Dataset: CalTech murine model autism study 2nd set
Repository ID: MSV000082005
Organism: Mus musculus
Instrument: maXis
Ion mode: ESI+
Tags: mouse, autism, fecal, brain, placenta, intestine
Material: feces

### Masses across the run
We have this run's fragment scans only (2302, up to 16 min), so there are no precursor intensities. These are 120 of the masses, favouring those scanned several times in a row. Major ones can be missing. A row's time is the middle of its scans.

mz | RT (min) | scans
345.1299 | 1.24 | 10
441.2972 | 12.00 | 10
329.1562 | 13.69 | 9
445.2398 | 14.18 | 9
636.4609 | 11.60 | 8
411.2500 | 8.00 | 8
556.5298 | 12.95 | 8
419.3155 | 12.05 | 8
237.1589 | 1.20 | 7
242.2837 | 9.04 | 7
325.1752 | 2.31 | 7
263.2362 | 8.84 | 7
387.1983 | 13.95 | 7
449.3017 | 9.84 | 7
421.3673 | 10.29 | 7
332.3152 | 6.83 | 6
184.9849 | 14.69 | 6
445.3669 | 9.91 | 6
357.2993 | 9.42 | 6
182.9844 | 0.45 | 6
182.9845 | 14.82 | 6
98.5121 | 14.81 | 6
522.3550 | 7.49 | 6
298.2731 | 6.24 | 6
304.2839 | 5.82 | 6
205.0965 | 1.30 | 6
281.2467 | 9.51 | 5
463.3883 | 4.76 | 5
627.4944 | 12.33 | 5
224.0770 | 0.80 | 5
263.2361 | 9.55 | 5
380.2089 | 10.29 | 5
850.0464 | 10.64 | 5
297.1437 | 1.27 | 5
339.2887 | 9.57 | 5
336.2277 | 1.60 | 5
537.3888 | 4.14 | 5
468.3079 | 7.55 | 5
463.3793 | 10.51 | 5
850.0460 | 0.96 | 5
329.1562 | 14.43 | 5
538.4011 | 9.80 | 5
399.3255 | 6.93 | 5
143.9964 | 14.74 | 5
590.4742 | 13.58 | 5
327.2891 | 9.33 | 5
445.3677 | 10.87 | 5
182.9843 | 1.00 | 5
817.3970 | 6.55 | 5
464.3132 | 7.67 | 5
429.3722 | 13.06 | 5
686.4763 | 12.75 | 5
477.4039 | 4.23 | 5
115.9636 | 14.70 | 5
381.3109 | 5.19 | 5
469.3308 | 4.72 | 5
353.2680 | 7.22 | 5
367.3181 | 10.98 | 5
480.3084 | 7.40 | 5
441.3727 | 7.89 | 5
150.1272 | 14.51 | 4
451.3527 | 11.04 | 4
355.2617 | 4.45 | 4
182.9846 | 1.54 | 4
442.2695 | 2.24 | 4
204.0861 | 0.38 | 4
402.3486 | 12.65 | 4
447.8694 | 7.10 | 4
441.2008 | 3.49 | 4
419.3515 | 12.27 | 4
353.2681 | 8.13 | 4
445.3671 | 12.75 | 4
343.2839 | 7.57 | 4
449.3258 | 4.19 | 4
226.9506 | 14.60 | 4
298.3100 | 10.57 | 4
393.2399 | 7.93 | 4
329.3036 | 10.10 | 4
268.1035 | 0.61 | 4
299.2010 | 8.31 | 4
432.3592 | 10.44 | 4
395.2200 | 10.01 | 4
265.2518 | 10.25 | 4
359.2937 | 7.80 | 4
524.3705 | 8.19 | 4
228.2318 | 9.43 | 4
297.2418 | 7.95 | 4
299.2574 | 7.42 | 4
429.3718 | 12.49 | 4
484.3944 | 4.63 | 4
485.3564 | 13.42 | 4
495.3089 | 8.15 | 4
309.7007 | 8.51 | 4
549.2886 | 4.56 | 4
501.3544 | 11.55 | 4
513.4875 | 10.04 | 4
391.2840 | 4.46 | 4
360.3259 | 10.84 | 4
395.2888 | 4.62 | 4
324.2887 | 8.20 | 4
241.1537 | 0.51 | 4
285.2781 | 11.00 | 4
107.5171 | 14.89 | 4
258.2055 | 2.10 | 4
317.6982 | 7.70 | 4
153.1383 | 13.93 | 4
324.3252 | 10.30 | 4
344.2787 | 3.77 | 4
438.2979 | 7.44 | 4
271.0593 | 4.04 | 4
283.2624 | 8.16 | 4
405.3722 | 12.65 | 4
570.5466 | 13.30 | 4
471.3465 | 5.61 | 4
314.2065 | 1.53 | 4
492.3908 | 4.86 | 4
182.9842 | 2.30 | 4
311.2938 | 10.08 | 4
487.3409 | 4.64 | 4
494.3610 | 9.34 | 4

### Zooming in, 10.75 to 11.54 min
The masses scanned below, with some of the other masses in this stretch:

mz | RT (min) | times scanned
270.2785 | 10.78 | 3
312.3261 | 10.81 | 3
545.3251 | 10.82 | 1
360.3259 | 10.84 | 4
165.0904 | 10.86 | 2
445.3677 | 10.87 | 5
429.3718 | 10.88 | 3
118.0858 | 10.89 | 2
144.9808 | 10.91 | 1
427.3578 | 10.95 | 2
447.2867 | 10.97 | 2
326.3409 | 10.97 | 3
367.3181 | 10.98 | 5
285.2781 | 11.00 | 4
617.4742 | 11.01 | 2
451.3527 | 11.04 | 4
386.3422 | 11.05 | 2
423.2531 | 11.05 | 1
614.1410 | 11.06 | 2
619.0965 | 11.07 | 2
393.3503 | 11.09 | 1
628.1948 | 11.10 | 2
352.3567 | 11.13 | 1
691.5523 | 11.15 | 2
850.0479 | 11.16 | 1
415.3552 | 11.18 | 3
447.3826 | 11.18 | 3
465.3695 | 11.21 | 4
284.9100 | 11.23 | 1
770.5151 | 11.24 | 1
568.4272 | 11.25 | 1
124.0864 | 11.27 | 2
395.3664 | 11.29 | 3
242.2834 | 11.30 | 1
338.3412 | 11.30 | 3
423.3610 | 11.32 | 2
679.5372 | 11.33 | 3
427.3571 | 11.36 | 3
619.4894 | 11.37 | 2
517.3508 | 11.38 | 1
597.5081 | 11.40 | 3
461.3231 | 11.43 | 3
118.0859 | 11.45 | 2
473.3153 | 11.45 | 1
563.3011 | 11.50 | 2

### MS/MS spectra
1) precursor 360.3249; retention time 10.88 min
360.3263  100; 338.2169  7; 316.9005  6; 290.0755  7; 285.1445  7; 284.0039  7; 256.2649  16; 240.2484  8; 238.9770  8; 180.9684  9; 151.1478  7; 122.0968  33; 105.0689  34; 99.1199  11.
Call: [M+H]+ of C24H41NO; a weak lead is C16 0 N-Acyl 2-phenylethylamine, CCCCCCCCCCCCCCCC(=O)NCCc1ccccc1 or something close to it.

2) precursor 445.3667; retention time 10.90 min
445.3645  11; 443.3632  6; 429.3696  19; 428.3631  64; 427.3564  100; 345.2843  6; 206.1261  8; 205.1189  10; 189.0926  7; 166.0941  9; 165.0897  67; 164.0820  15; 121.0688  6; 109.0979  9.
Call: C29H49O3+; most likely C29H48O3 as [M+H]+. No structure assigned. (p = 0.81).
Peaks:
- 445.3645 C29H49O3+ precursor
- 428.3631 C29H48O2+•
- 427.3564 C29H47O2+
- 165.0897 C10H13O2+
- 164.0820 C10H12O2+•
Chance of each structure for C29H48O3 [M+H]+:
- Cc1c(C)c2c(c(C)c1O)CC(=O)C(C)(CCCC(C)CCCC(C)CCCC(C)C)O2, p=4%
- Cc1c(C)c2c(c(C)c1O)CCC(C)(CCCC(C)CCCC(C)CCCC(C)C=O)O2 (in silico), p=3%
- Cc1c(C)c2c(c(C)c1O)CCC(C)(CCCC(C)CCCC(C)CCCC1(C)CO1)O2 (in silico), p=3%
- other, p=90%

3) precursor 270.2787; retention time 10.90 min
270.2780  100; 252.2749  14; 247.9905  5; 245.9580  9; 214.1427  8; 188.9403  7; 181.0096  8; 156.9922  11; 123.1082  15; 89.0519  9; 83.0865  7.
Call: Ion formula probably C17H36NO+. A better scan would help confirm this.

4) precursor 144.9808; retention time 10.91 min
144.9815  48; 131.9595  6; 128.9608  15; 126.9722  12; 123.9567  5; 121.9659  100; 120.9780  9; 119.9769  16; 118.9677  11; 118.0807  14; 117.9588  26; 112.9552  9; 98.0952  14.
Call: Likely inorganic or metal-containing ion. (p = 0.80)

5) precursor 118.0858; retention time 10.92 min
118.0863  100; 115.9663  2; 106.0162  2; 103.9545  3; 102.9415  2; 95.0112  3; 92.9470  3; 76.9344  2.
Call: Ion formula probably C5H12NO2+. A better scan would help confirm this.

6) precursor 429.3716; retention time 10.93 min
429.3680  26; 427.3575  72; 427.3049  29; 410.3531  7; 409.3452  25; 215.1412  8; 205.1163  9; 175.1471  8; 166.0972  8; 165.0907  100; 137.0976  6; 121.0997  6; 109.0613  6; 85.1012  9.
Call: Ion formula probably C29H49O2+.

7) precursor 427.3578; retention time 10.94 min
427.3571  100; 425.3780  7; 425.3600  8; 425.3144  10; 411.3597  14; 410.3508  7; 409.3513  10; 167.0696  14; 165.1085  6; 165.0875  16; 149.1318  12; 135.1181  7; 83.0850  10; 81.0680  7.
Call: Ion formula probably C29H47O2+.

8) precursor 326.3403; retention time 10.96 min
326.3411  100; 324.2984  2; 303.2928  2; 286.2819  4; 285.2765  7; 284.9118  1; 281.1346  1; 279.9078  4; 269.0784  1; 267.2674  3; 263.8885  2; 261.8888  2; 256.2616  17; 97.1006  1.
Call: Ion formula C21H44NO+; adduct and structure open. A better scan would help confirm this.

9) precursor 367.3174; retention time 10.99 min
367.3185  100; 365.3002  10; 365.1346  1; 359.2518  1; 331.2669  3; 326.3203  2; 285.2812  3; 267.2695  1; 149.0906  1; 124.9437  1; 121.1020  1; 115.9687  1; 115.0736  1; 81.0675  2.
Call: Ion formula probably C21H44NaO3+. A better scan would help confirm this.

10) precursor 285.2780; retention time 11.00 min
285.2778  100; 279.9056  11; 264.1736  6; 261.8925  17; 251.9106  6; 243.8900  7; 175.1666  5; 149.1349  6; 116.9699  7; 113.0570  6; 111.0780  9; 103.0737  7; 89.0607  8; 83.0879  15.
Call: Ion formula C18H37O2+; adduct and structure open. A better scan would help confirm this.

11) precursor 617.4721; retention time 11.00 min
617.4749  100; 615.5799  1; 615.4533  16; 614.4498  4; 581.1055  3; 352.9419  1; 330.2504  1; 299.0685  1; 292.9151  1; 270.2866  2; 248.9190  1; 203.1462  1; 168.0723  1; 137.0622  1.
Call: Ion formula probably C36H66NaO6+. A better scan would help confirm this.

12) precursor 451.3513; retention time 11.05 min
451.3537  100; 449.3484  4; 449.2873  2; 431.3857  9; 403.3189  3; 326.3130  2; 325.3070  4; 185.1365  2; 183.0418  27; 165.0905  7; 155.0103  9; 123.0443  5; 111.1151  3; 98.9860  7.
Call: Low-mass fragments fit 123.0443 C7H7O2+. Formula: undetermined. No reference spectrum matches.

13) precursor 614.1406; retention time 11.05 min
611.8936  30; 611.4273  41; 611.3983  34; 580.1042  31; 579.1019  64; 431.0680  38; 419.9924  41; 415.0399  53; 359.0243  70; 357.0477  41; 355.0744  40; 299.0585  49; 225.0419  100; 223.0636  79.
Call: Neutral losses: H2O + NH3 to 579.1019. Formula: undetermined. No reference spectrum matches.

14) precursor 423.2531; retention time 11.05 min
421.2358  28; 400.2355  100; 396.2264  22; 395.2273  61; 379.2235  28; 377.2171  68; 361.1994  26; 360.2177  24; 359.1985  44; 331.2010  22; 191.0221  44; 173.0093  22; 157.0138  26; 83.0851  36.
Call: Low-mass fragments fit 83.0851 C6H11+. Formula: undetermined. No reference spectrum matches.

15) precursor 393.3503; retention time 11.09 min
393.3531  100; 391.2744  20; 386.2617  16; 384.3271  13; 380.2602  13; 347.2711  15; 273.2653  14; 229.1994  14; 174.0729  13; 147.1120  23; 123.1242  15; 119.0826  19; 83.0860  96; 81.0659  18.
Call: Low-mass fragments fit 83.0860 C6H11+. Formula: undetermined. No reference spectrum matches.

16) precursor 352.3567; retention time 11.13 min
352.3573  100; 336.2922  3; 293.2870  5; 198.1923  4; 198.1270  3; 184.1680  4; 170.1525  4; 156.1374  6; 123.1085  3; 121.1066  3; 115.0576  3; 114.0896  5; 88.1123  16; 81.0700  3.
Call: [M+H]+ of C23H45NO; a weak lead is amylamine-C18:1, CCCCCCCCC=CCCCCCCCC(=O)NCCCCC or something close to it.

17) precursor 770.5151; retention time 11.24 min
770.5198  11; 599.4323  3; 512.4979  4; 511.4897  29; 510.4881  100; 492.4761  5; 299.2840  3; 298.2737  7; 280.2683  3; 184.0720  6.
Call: C38H77NO12P+; most likely C38H76NO12P as [M+H]+. No structure assigned. (p = 0.95).
Peaks:
- 770.5198 C38H77NO12P+ precursor
- 510.4881 C32H64NO3+
- 492.4761 C32H62NO2+
- 298.2737 C18H36NO2+
- 184.0720 C5H15NO4P+

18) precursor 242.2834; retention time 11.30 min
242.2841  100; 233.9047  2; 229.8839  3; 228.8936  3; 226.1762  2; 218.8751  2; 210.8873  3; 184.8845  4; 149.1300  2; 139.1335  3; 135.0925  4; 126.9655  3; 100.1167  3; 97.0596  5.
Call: Ion formula probably C16H36N+. A better scan would help confirm this.

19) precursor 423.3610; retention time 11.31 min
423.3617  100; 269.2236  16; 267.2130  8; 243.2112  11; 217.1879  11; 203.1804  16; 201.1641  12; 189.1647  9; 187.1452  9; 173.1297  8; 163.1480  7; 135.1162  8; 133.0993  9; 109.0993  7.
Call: Ion formula C30H47O+; adduct and structure open. A better scan would help confirm this.

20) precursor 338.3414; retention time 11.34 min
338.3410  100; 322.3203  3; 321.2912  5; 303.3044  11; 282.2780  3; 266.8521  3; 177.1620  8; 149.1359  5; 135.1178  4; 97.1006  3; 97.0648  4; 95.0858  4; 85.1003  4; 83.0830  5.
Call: Ion formula C22H44NO+; adduct and structure open.

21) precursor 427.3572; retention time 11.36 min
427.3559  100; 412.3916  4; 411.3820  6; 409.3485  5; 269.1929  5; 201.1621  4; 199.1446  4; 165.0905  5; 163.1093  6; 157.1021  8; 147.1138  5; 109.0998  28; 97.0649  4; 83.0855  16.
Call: Ion formula C29H47O2+; adduct and structure open.

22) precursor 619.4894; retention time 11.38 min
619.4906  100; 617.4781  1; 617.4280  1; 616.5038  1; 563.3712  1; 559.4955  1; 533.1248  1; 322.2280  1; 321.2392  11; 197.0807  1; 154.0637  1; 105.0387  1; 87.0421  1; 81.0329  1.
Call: Ion formula probably C36H68NaO6+. This ion alone may not settle the call. (p = 0.76).
Peaks:
- 619.4906 C36H68NaO6+ precursor
- 197.0807 C10H13O4+
- 81.0329 C5H5O+

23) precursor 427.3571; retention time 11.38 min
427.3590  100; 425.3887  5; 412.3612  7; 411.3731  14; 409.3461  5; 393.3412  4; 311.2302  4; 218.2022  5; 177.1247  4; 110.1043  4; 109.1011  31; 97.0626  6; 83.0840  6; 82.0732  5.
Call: Ion formula probably C29H47O2+.

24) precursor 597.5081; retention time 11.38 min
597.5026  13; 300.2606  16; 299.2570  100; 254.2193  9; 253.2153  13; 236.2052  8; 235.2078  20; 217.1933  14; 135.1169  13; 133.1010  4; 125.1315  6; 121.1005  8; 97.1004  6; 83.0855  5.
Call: Ion formula probably C36H69O6+. (p = 0.81).
Peaks:
- 597.5026 C36H69O6+ precursor
- 299.2570 C18H35O3+
- 253.2153 C16H29O2+
- 217.1933 C16H25+
- 135.1169 C10H15+
- 133.1010 C10H13+
- 125.1315 C9H17+
- 121.1005 C9H13+
- 97.1004 C7H13+
- 83.0855 C6H11+

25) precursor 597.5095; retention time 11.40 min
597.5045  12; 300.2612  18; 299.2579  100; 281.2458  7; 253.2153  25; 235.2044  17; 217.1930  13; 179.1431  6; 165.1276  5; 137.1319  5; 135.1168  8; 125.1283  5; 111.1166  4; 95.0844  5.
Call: Ion formula probably C36H69O6+. (p = 0.81).
Peaks:
- 597.5045 C36H69O6+ precursor
- 299.2579 C18H35O3+
- 281.2458 C18H33O2+
- 253.2153 C16H29O2+
- 235.2044 C16H27O+
- 217.1930 C16H25+
- 179.1431 C12H19O+
- 165.1276 C11H17O+
- 137.1319 C10H17+
- 135.1168 C10H15+
- 95.0844 C7H11+

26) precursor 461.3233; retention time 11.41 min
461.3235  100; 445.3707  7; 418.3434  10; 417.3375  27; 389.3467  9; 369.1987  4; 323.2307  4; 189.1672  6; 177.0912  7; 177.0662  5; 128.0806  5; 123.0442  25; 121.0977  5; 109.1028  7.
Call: Low-mass fragments fit 123.0442 C7H7O2+. Formula: undetermined. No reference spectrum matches.

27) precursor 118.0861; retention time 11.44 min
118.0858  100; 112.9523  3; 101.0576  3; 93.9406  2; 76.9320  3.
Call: Ion formula C5H12NO2+; adduct and structure open. A better scan would help confirm this.

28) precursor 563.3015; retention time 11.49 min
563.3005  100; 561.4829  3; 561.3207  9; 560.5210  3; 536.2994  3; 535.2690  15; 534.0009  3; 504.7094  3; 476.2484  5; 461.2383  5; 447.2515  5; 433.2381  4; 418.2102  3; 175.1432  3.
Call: Neutral losses: C2H4 to 535.2690. Formula: undetermined. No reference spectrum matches.

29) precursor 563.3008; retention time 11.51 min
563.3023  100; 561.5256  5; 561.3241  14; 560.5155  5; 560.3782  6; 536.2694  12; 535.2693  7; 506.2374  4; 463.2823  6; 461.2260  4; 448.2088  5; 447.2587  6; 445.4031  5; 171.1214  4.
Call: Neutral losses: C2H4 to 535.2693. Formula: undetermined. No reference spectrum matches.

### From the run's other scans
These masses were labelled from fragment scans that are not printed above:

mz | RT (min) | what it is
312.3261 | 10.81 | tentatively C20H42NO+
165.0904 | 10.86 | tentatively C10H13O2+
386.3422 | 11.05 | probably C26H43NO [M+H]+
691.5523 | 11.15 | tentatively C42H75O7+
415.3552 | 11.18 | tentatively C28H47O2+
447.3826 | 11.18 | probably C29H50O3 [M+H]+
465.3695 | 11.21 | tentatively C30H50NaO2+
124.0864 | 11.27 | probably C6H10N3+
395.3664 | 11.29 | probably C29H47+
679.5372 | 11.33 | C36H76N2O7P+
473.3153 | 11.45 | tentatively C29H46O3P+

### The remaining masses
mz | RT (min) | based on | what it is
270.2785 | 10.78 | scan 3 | tentatively C17H36NO+
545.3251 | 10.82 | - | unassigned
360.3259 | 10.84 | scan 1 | tentatively C16 0 N-Acyl 2-phenylethylamine or an isomer, C24H41NO [M+H]+
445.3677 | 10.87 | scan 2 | probably C29H48O3 [M+H]+
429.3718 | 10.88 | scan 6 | tentatively C29H49O2+
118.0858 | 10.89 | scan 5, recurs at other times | tentatively C5H12NO2+ (perhaps background, or a peak's tail)
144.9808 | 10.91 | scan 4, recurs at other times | probably an inorganic or metal-containing ion (perhaps background, or a peak's tail)
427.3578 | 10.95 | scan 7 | tentatively C29H47O2+
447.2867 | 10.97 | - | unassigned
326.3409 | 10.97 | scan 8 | probably C21H44NO+
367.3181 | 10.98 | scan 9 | tentatively C21H44NaO3+
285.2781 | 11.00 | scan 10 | probably C18H37O2+
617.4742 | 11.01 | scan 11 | tentatively C36H66NaO6+
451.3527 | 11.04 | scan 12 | unassigned
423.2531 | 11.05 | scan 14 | unassigned
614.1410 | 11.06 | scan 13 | unassigned
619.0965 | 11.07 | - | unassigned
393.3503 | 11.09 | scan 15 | unassigned
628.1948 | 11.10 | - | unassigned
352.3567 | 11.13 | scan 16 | tentatively amylamine-C18:1 or an isomer, C23H45NO [M+H]+, usually a lab contaminant
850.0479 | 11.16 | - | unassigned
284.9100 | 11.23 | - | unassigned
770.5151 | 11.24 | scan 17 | probably C38H76NO12P [M+H]+
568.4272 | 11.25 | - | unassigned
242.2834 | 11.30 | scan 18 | tentatively C16H36N+
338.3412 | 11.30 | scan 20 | probably C22H44NO+
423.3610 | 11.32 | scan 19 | probably C30H47O+
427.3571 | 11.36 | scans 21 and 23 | probably C29H47O2+
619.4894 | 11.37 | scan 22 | tentatively C36H68NaO6+
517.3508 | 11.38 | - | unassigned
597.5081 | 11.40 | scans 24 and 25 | tentatively C36H69O6+
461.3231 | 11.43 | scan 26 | unassigned
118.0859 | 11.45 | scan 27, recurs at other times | probably C5H12NO2+ (perhaps background, or a peak's tail)
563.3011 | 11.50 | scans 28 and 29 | unassigned